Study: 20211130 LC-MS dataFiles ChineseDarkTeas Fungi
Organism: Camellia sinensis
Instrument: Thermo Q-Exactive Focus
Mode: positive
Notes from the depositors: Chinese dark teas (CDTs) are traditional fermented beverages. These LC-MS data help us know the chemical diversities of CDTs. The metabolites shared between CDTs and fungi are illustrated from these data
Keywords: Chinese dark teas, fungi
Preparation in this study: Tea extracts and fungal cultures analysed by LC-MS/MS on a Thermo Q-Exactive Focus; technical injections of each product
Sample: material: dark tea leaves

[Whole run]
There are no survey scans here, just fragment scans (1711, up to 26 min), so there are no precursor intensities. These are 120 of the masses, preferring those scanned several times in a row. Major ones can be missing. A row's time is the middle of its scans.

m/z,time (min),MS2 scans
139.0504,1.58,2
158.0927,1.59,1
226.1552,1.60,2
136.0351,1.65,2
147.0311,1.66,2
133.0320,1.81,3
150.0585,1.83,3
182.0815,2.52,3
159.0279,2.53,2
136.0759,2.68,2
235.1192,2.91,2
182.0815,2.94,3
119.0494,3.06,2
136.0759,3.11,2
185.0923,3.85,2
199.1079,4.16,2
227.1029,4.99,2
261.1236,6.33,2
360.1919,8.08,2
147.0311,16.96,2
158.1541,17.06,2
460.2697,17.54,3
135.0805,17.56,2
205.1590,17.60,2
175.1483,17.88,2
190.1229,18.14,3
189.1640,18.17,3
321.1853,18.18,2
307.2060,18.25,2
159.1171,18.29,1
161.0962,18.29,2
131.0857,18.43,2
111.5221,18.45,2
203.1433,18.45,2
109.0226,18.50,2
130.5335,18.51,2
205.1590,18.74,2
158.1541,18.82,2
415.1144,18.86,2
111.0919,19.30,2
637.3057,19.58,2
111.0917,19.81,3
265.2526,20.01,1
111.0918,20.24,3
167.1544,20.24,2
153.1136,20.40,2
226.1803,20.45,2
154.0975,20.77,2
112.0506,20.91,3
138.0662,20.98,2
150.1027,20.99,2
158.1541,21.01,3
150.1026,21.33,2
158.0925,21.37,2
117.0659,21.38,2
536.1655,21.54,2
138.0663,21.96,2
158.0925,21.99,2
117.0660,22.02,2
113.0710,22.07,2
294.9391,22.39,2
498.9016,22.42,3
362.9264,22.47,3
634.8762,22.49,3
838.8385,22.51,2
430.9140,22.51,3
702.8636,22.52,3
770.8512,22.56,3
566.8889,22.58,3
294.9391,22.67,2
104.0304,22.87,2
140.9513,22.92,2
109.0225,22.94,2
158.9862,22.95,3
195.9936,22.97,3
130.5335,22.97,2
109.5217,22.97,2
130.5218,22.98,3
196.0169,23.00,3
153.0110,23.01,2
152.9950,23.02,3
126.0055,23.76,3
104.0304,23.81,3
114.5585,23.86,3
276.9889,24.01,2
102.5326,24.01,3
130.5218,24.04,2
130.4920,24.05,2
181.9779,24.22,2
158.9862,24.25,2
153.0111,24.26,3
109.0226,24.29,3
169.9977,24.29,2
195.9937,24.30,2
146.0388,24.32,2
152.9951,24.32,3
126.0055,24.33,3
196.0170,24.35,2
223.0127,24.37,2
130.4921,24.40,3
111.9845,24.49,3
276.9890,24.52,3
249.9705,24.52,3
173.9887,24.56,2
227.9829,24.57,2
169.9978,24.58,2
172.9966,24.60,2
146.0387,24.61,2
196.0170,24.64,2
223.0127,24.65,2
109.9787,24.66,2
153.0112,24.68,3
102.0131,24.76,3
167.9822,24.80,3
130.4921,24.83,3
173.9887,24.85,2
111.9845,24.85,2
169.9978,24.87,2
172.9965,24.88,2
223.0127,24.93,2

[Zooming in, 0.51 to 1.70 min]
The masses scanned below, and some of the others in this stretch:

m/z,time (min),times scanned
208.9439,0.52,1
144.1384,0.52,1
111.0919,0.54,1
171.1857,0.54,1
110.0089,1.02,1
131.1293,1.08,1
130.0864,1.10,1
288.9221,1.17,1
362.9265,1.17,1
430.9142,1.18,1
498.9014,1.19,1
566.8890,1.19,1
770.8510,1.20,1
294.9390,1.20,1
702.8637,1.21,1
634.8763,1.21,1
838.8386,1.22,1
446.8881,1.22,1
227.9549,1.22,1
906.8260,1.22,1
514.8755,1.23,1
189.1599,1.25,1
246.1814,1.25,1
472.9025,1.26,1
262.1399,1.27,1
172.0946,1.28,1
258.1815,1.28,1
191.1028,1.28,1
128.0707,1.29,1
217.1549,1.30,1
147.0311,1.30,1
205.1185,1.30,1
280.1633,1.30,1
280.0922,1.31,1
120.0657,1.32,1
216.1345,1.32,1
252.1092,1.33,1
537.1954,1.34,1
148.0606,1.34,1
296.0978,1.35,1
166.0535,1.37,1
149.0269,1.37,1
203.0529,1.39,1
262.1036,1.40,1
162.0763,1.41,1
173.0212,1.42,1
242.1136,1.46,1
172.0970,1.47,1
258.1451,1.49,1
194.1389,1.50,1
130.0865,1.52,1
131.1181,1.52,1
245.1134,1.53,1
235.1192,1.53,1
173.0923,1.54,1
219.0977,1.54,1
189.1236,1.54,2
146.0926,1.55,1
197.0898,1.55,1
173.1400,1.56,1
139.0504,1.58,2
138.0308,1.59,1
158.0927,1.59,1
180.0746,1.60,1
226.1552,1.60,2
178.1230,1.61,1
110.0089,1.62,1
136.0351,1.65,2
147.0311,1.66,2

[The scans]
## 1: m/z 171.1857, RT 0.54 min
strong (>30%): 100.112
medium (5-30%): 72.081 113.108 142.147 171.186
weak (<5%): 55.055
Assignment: C10H23N2+; most likely C10H22N2 as [M+H]+. No structure assigned.
Assigned peaks: 55.055: C4H7+; 72.081: C4H10N+ (C6H13N lost); 100.112: C6H14N+ (C4H9N lost); 113.108: C6H13N2+ (C4H10 lost); 171.186: precursor
Candidates for C10H22N2 [M+H]+, with the chance of each: N,N,N',N'-tetraethylethene-1,2-diamine, CCN(C=CN(CC)CC)CC, p=17%; none of these, p=83%

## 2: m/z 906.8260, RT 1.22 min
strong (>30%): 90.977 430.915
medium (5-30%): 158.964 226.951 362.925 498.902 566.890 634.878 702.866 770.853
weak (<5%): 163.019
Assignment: Reads as salt cluster ion.

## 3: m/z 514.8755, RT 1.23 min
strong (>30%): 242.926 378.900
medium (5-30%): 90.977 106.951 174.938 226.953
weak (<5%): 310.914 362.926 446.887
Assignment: Reads as inorganic or metal-containing ion.

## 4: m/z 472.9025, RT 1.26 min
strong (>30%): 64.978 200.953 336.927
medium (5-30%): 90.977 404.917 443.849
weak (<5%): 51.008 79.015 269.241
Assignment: Reads as inorganic or metal-containing ion.

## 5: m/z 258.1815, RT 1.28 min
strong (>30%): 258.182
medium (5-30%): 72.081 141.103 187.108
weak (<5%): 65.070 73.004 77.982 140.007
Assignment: The ion is C12H24N3O3+. This ion alone may not settle the call.
Assigned peaks: 72.081: C4H10N+; 141.103: C7H13N2O+; 187.108: C8H15N2O3+ (C4H9N lost); 258.182: precursor

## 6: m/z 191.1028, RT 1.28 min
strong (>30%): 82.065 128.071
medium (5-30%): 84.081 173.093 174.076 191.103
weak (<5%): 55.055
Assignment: C7H14N2O4, seen as [M+H]+. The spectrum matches 2,6-diaminopimelic acid, NC(CCCC(N)C(=O)O)C(=O)O (MSI level 2). Class: Organic acids and derivatives / Carboxylic acids and derivatives.
Assigned peaks: 55.055: C4H7+; 82.065: C5H8N+; 84.081: C5H10N+; 128.071: C6H10NO2+ (CH5NO2 lost); 173.093: C7H13N2O3+ (H2O lost); 174.076: C7H12NO4+ (NH3 lost); 191.103: precursor

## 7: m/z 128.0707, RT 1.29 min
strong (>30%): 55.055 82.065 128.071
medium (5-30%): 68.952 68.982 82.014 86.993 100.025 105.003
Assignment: The ion is C6H10NO2+. May be an in-source fragment.
Assigned peaks: 55.055: C4H7+ (C2H3NO2 lost); 82.065: C5H8N+ (CH2O2 lost); 128.071: precursor

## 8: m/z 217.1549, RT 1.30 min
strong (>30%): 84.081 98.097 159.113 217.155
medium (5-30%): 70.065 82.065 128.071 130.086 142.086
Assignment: The ion is C10H21N2O3+. Class: Carboxylic acids and derivatives.
Assigned peaks: 70.065: C4H8N+; 82.065: C5H8N+; 84.081: C5H10N+; 98.097: C6H12N+; 128.071: C6H10NO2+ (C4H11NO lost); 130.086: C6H12NO2+ (C4H9NO lost); 142.086: C7H12NO2+ (C3H9NO lost); 159.113: C7H15N2O2+ (C3H6O lost); 217.155: precursor

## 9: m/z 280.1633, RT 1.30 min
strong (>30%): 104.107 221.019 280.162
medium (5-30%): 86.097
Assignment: By mass alone: 104.107 C5H14NO+, 86.097 C5H12N+.

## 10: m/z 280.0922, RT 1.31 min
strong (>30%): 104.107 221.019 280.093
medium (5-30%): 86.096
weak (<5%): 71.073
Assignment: [M+Na]+ of Glycero-3-phosphocholine (C8H20NO6P); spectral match. C[N+](C)(C)CCOP(=O)([O-])OCC(O)CO. (Lipids and lipid-like molecules > Glycerophospholipids).
Assigned peaks: 86.096: C5H12N+; 104.107: C5H14NO+ choline; 221.019: C5H11NaO6P+ (piece *CCOP(=O)([O-])OCC(O)CO); 280.093: precursor

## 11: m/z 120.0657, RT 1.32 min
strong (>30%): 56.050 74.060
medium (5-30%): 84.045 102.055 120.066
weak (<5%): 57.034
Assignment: C4H10NO3+; most likely C4H9NO3 as [M+H]+. No structure assigned. Class: Carboxylic acids and derivatives.
Assigned peaks: 56.050: C3H6N+ (CH2O2 + H2O lost); 57.034: C3H5O+ (CH5NO2 lost); 74.060: C3H8NO+ (CH2O2 lost); 84.045: C4H6NO+ (2 H2O lost); 102.055: C4H8NO2+ (H2O lost); 120.066: precursor
Candidates for C4H9NO3 [M+H]+, with the chance of each: threonine, CC(O)C(N)C(=O)O, p=16%; none of these, p=84%

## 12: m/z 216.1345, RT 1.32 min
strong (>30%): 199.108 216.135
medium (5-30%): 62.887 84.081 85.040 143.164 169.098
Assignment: C9H18N3O3+; most likely C9H17N3O3 as [M+H]+. No structure assigned.
Assigned peaks: 84.081: C5H10N+; 85.040: C3H5N2O+; 169.098: C8H13N2O2+ (CH5NO lost); 199.108: C9H15N2O3+ (NH3 lost); 216.135: precursor

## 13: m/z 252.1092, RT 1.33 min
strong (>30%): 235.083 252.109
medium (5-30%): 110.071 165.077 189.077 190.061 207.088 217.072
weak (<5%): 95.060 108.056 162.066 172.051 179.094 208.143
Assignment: C10H14N5O3+; most likely C10H13N5O3 as [M+H]+. No structure assigned. Class: Carboxylic acids and derivatives.
Assigned peaks: 95.060: C5H7N2+; 108.056: C5H6N3+; 110.071: C5H8N3+; 162.066: C8H8N3O+ (C2H6N2O2 lost); 165.077: C7H9N4O+ (C3H5NO2 lost); 172.051: C9H6N3O+; 179.094: C8H11N4O+ (C2H3NO2 lost); 189.077: C9H9N4O+ (CH5NO2 lost); 190.061: C9H8N3O2+ (CH6N2O lost); 207.088: C9H11N4O2+ (CH3NO lost); 217.072: C10H9N4O2+ (H2O + NH3 lost); 235.083: C10H11N4O3+ (NH3 lost); 252.109: precursor
Candidates, with the chance of each: NC(=O)CC1NC(=O)C(Cc2cnc[nH]2)NC1=O as [M+H]+ (in silico), p=20%; Asparaginyl-Histidine, NC(=O)CC(N)C(=O)NC(Cc1c[nH]cn1)C(=O)O as [M+H-H2O]+, p=4%; none of these, p=76%

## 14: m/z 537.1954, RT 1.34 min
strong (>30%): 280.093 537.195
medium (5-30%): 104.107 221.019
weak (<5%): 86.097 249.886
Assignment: Appears at about the same time as scan 10, and the two masses fit one molecule, C8H20NO6P, as [M+Na]+ there and [2M+Na]+ here. That would make the ion C16H40N2NaO12P2+.
Assigned peaks: 86.097: C5H12N+; 104.107: C5H14NO+; 280.093: C8H20NNaO6P+; 537.195: precursor

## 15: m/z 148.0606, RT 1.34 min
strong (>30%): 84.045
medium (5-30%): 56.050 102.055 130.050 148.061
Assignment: glutamic acid, C5H9NO4, [M+H]+, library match (level 2). SMILES NC(CCC(=O)O)C(=O)O. Belongs to Carboxylic acids and derivatives.
Assigned peaks: 56.050: C3H6N+ (C2H4O4 lost); 84.045: C4H6NO+ (CH2O2 + H2O lost); 102.055: C4H8NO2+ (CH2O2 lost); 130.050: C5H8NO3+ (H2O lost); 148.061: precursor

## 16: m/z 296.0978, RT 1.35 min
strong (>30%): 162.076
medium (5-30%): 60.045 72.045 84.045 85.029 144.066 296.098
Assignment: C10H18NO9+; most likely C10H17NO9 as [M+H]+. No structure assigned.
Assigned peaks: 60.045: C2H6NO+; 72.045: C3H6NO+; 84.045: C4H6NO+; 85.029: C4H5O2+; 144.066: C6H10NO3+; 162.076: C6H12NO4+; 296.098: precursor
Candidates for C10H17NO9 [M+H]+, with the chance of each: malyl alpha-glucosaminide, NC1C(OC(CC(=O)O)C(=O)O)OC(CO)C(O)C1O, p=44%; NC1C(OC(=O)C(O)CC(=O)O)OC(CO)C(O)C1O, p=7%; none of these, p=49%

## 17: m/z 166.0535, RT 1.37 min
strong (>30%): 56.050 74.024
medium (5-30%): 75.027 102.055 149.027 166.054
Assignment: Level 2: Methionine sulfoxide | C5H11NO3S | [M+H]+ | CS(=O)CCC(N)C(=O)O Isomers are not excluded. Compound class: Organic acids and derivatives > Carboxylic acids and derivatives.
Assigned peaks: 56.050: C3H6N+; 74.024: C2H4NO2+ (C3H8OS lost); 102.055: C4H8NO2+ (piece *CCC(N)C(=O)O); 149.027: C5H9O3S+ (NH3 lost); 166.054: precursor

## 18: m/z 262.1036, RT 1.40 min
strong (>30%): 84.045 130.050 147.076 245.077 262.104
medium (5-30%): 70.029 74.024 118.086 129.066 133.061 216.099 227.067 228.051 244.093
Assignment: C9H16N3O6+; most likely C9H15N3O6 as [M+H]+. No structure assigned.
Assigned peaks: 70.029: C3H4NO+; 74.024: C2H4NO2+; 84.045: C4H6NO+; 118.086: C5H12NO2+; 129.066: C5H9N2O2+; 130.050: C5H8NO3+; 133.061: C4H9N2O3+; 147.076: C5H11N2O3+; 216.099: C8H14N3O4+ (CH2O2 lost); 227.067: C9H11N2O5+ (H2O + NH3 lost); 244.093: C9H14N3O5+ (H2O lost); 245.077: C9H13N2O6+ (NH3 lost); 262.104: precursor
Candidates for C9H15N3O6 [M+H]+, with the chance of each: NC(=O)CCC(NC(=O)CC(N)C(=O)O)C(=O)O, p=27%; aspartylglutamine, NC(=O)CCC(NC(=O)C(N)CC(=O)O)C(=O)O, p=12%; gamma-Glutamylasparagine, NC(=O)CC(NC(=O)CCC(N)C(=O)O)C(=O)O, p=6%; none of these, p=55%

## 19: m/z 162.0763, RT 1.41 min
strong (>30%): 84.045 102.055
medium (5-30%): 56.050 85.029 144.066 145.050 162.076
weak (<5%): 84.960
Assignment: The ion is C6H12NO4+. Class: Carboxylic acids and derivatives.
Assigned peaks: 56.050: C3H6N+; 84.045: C4H6NO+ (C2H6O3 lost); 85.029: C4H5O2+ (C2H7NO2 lost); 102.055: C4H8NO2+ (C2H4O2 lost); 144.066: C6H10NO3+ (H2O lost); 145.050: C6H9O4+ (NH3 lost); 162.076: precursor

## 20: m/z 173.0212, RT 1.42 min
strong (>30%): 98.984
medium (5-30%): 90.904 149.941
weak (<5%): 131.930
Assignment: C3H10O6P+; most likely C3H9O6P as [M+H]+. No structure assigned.
Assigned peaks: 98.984: H4O4P+ (C3H6O2 lost)
Candidates for C3H9O6P [M+H]+, with the chance of each: Glycerol 3-phosphate, O=P(O)(O)OCC(O)CO, p=37%; Glycerol 2-phosphate, O=P(O)(O)OC(CO)CO, p=11%; 1,2-dihydroxypropyl dihydrogen phosphate, CC(O)C(O)OP(=O)(O)O, p=5%; 1,1-dihydroxypropan-2-yl dihydrogen phosphate, CC(OP(=O)(O)O)C(O)O, p=4%; none of these, p=43%

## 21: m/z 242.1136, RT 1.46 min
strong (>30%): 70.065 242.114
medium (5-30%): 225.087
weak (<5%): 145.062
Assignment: C10H16N3O4+; most likely C10H15N3O4 as [M+H]+. No structure assigned.
Assigned peaks: 70.065: C4H8N+; 225.087: C10H13N2O4+ (NH3 lost); 242.114: precursor

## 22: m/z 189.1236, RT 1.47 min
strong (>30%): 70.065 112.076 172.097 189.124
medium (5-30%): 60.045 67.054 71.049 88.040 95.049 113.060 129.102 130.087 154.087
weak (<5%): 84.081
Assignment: The ion is C8H17N2O3+.
Assigned peaks: 60.045: C2H6NO+; 67.054: C5H7+; 70.065: C4H8N+; 71.049: C4H7O+; 84.081: C5H10N+; 88.040: C3H6NO2+; 95.049: C6H7O+; 112.076: C6H10NO+ (C2H7NO2 lost); 113.060: C6H9O2+ (C2H8N2O lost); 129.102: C6H13N2O+ (C2H4O2 lost); 130.087: C6H12NO2+ (C2H5NO lost); 154.087: C8H12NO2+ (H2O + NH3 lost); 172.097: C8H14NO3+ (NH3 lost); 189.124: precursor

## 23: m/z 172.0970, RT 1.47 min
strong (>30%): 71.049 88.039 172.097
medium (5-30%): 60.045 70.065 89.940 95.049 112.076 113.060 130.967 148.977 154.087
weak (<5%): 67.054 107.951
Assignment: The ion is C8H14NO3+.
Assigned peaks: 60.045: C2H6NO+; 67.054: C5H7+; 70.065: C4H8N+; 71.049: C4H7O+; 88.039: C3H6NO2+ (C5H8O lost); 95.049: C6H7O+ (C2H7NO2 lost); 112.076: C6H10NO+ (C2H4O2 lost); 113.060: C6H9O2+ (C2H5NO lost); 154.087: C8H12NO2+ (H2O lost); 172.097: precursor

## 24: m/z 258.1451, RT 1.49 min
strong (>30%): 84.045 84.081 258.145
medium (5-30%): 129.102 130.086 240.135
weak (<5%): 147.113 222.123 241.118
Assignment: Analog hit: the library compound | NC(CCCCNC(=O)CCC(N)C(=O)O)C(=O)O | [M+H]+ | delta -18.0106 | -H2O. That gives C11H20N3O4+. The scaffold is a hypothesis.
Assigned peaks: 84.045: C4H6NO+; 84.081: C5H10N+; 129.102: C6H13N2O+; 130.086: C6H12NO2+; 147.113: C6H15N2O2+; 240.135: C11H18N3O3+ (H2O lost); 258.145: precursor

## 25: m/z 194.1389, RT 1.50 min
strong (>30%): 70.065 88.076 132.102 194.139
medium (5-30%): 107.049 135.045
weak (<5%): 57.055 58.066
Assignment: C8H20NO4+; most likely C8H19NO4 as [M+H]+. No structure assigned.
Assigned peaks: 58.066: C3H8N+; 70.065: C4H8N+; 88.076: C4H10NO+; 132.102: C6H14NO2+ (C2H6O2 lost); 194.139: precursor
Candidates for C8H19NO4 [M+H]+, with the chance of each: 2-[2-(2-hydroxyethoxy)ethyl-(2-hydroxyethyl)amino]ethanol, OCCOCCN(CCO)CCO, p=16%; 2-[2-[2-(2-hydroxyethoxy)ethylamino]ethoxy]ethanol, OCCOCCNCCOCCO, p=8%; none of these, p=76%

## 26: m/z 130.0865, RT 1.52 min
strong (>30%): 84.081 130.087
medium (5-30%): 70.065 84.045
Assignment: C6H12NO2+; most likely C6H11NO2 as [M+H]+. No structure assigned. Class: Carboxylic acids and derivatives.
Assigned peaks: 70.065: C4H8N+ (C2H4O2 lost); 84.045: C4H6NO+ (C2H6O lost); 84.081: C5H10N+ (CH2O2 lost); 130.087: precursor
Candidates for C6H11NO2 [M+H]+, with the chance of each: Pipecolic acid, O=C(O)C1CCCCN1, p=33%; none of these, p=67%

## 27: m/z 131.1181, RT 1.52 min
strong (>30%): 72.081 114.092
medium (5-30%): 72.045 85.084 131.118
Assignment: [M+H]+ of C6H14N2O: N-acetylputrescine, CC(=O)NCCCCN. Class: Carboximidic acids and derivatives.
Assigned peaks: 72.045: C3H6NO+ (C3H9N lost); 72.081: C4H10N+ (piece *CCCCN); 114.092: C6H12NO+ (NH3 lost); 131.118: precursor
Candidates for C6H14N2O [M+H]+, with the chance of each: N-acetylputrescine, CC(=O)NCCCCN, p=98%; none of these, p=2%

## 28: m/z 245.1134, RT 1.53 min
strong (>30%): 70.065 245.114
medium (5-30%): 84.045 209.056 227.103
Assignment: [M+H]+ of C10H16N2O5; probably Prolylglutamic acid, O=C(O)CCC(NC(=O)C1CCCN1)C(=O)O or a near isomer. Class: Carboxylic acids and derivatives.
Assigned peaks: 70.065: C4H8N+; 84.045: C4H6NO+; 227.103: C10H15N2O4+ (H2O lost); 245.114: precursor

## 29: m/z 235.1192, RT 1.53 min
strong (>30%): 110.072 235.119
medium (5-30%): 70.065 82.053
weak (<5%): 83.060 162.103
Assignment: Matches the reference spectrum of Cyclo(his-pro). Formula C11H14N4O2, ion [M+H]+, structure c1(CC2NC(=O)C3CCCN3C2=O)cnc[nH]1. No standard was run, so an isomer is possible. Compound class: Carboxylic acids and derivatives.
Assigned peaks: 70.065: C4H8N+ pyrrolinium (proline/pyrrolidine immonium); 83.060: C4H7N2+ (piece *Cc1cnc[nH]1); 110.072: C5H8N3+ histidine immonium; 162.103: C9H12N3+ (C2H3NO2 lost); 235.119: precursor

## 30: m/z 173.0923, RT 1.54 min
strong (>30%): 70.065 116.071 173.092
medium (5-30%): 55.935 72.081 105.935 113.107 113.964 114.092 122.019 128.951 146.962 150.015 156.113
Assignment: [M+H]+ of C7H12N2O3; probably Glycyl-L-proline, NCC(=O)N1CCCC1C(=O)O or a near isomer. Class: Carboxylic acids and derivatives. This scan alone may not settle the call.
Assigned peaks: 70.065: C4H8N+; 72.081: C4H10N+; 114.092: C6H12NO+ (CHNO2 lost); 116.071: C5H10NO2+ (C2H3NO lost); 173.092: precursor

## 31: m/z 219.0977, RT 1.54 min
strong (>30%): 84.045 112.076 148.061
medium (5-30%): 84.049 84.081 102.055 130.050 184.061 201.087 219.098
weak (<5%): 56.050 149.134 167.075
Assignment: [M+H]+ of C8H14N2O5; probably Alanine glutamate, CC(N)C(=O)NC(CCC(=O)O)C(=O)O or a near isomer. Class: Carboxylic acids and derivatives.
Assigned peaks: 56.050: C3H6N+; 84.045: C4H6NO+; 84.081: C5H10N+; 102.055: C4H8NO2+; 112.076: C6H10NO+; 130.050: C5H8NO3+ (C3H7NO2 lost); 148.061: C5H10NO4+ (C3H5NO lost); 184.061: C8H10NO4+ (H2O + NH3 lost); 201.087: C8H13N2O4+ (H2O lost); 219.098: precursor

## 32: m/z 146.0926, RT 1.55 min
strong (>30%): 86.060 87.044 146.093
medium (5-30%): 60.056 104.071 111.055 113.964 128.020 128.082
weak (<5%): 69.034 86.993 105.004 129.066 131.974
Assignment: Putatively 4-guanidinobutanoic acid (C5H11N3O2, [M+H]+): N=C(N)NCCCC(=O)O Isomers are not excluded. Belongs to Carboxylic acids and derivatives.
Assigned peaks: 69.034: C4H5O+ (CH7N3O lost); 86.060: C4H8NO+ (CH4N2O lost); 87.044: C4H7O2+ (piece *CCCC(=O)O); 104.071: C4H10NO2+ (CH2N2 lost); 111.055: C5H7N2O+ (H2O + NH3 lost); 128.082: C5H10N3O+ (H2O lost); 129.066: C5H9N2O2+ (NH3 lost); 146.093: precursor

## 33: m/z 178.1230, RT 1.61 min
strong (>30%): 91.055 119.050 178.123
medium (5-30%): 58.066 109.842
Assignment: C11H16NO+; most likely C11H15NO as [M+H]+. No structure assigned.
Assigned peaks: 58.066: C3H8N+; 91.055: C7H7+ (C4H9NO lost); 119.050: C8H7O+ (C3H9N lost); 178.123: precursor

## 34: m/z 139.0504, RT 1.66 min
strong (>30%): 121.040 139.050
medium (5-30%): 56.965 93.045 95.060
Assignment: [M+H]+ of C6H6N2O2, probably Urocanic acid, O=C(O)C=Cc1cnc[nH]1. Class: Azoles.
Assigned peaks: 93.045: C5H5N2+ (CH2O2 lost); 95.060: C5H7N2+ (CO2 lost); 121.040: C6H5N2O+ (H2O lost); 139.050: precursor
Candidates for C6H6N2O2 [M+H]+, with the chance of each: Urocanic acid, O=C(O)C=Cc1cnc[nH]1, p=89%; 2-(1H-pyrimidin-6-ylidene)acetic acid, O=C(O)C=C1C=CN=CN1, p=4%; none of these, p=7%

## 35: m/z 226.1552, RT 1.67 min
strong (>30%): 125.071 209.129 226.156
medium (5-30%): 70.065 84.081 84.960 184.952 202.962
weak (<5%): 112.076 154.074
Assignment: C11H20N3O2+; most likely C11H19N3O2 as [M+H]+. No structure assigned. Class: Carboxylic acids and derivatives.
Assigned peaks: 70.065: C4H8N+; 84.081: C5H10N+; 112.076: C6H10NO+; 125.071: C6H9N2O+; 209.129: C11H17N2O2+ (NH3 lost); 226.156: precursor

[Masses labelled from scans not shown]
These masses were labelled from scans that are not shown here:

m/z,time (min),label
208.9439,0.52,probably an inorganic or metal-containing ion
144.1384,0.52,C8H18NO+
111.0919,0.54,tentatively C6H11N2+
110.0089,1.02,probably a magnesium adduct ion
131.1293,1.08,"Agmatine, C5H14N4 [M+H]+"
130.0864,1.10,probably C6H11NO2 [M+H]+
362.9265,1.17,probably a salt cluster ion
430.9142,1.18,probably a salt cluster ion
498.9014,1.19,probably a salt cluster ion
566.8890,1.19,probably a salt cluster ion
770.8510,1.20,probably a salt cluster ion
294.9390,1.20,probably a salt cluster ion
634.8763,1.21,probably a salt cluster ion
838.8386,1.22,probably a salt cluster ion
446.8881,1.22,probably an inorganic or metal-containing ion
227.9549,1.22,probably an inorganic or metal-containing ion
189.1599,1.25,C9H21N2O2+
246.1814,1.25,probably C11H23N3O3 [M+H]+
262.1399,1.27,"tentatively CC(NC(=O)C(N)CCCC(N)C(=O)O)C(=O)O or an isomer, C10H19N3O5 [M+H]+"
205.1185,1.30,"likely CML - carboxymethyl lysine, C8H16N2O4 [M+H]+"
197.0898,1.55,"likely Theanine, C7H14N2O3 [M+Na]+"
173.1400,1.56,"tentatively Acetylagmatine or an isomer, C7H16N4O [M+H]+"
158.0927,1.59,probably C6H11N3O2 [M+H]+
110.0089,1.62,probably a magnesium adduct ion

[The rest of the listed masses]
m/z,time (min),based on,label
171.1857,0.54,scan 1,probably C10H22N2 [M+H]+
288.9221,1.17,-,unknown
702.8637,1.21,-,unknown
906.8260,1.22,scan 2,probably a salt cluster ion
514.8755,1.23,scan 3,probably an inorganic or metal-containing ion
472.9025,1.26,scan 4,probably an inorganic or metal-containing ion
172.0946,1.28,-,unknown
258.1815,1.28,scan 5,probably C12H24N3O3+
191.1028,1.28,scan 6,"putatively 2,6-diaminopimelic acid, C7H14N2O4 [M+H]+"
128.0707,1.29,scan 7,C6H10NO2+
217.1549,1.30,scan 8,C10H21N2O3+
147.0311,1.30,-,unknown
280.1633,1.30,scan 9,unknown
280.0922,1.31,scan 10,"putatively Glycero-3-phosphocholine, C8H20NO6P [M+Na]+"
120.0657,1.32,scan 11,probably C4H9NO3 [M+H]+
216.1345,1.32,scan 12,probably C9H17N3O3 [M+H]+
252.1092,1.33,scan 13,probably C10H13N5O3 [M+H]+
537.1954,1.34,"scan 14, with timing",probably [2M+Na]+ of the molecule that gives 280.0922 (putatively Glycero-3-phosphocholine)
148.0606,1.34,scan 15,"putatively glutamic acid, C5H9NO4 [M+H]+"
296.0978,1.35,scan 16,probably C10H17NO9 [M+H]+
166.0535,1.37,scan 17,"putatively Methionine sulfoxide, C5H11NO3S [M+H]+"
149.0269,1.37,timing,probably [M+H-NH3]+ of the molecule that gives 166.0535 (putatively Methionine sulfoxide)
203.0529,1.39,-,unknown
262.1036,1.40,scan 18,probably C9H15N3O6 [M+H]+
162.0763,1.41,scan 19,C6H12NO4+
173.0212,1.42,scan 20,probably C3H9O6P [M+H]+
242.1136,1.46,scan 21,probably C10H15N3O4 [M+H]+
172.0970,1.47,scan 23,C8H14NO3+
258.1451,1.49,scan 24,C11H20N3O4+
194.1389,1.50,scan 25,probably C8H19NO4 [M+H]+
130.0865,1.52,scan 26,probably C6H11NO2 [M+H]+
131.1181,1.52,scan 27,"N-acetylputrescine, C6H14N2O [M+H]+"
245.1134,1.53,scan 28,"likely Prolylglutamic acid or an isomer, C10H16N2O5 [M+H]+"
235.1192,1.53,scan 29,"putatively Cyclo(his-pro), C11H14N4O2 [M+H]+"
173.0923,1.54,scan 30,"likely Glycyl-L-proline or an isomer, C7H12N2O3 [M+H]+"
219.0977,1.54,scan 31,"likely Alanine glutamate or an isomer, C8H14N2O5 [M+H]+"
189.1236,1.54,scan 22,C8H17N2O3+
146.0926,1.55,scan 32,"putatively 4-guanidinobutanoic acid, C5H11N3O2 [M+H]+"
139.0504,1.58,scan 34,"likely Urocanic acid, C6H6N2O2 [M+H]+"
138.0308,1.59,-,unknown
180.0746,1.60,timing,probably [M+Na]+ of the molecule that gives 158.0927 (C6H11N3O2)
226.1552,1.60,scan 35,probably C11H19N3O2 [M+H]+
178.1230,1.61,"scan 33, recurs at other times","probably C11H15NO [M+H]+ (perhaps background, or a peak's tail)"
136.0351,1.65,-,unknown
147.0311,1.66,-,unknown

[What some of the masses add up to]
- At 1.31 min, 2 masses probably come from one molecule, putatively Glycero-3-phosphocholine (C8H20NO6P): 280.0922 [M+Na]+ and 537.1954 [2M+Na]+.
- At 1.37 min, 2 masses probably come from one molecule, putatively Methionine sulfoxide (C5H11NO3S): 166.0535 [M+H]+ and 149.0269 [M+H-NH3]+.
- At 1.59 min, 2 masses probably come from one molecule, C6H11N3O2: 158.0927 [M+H]+ and 180.0746 [M+Na]+.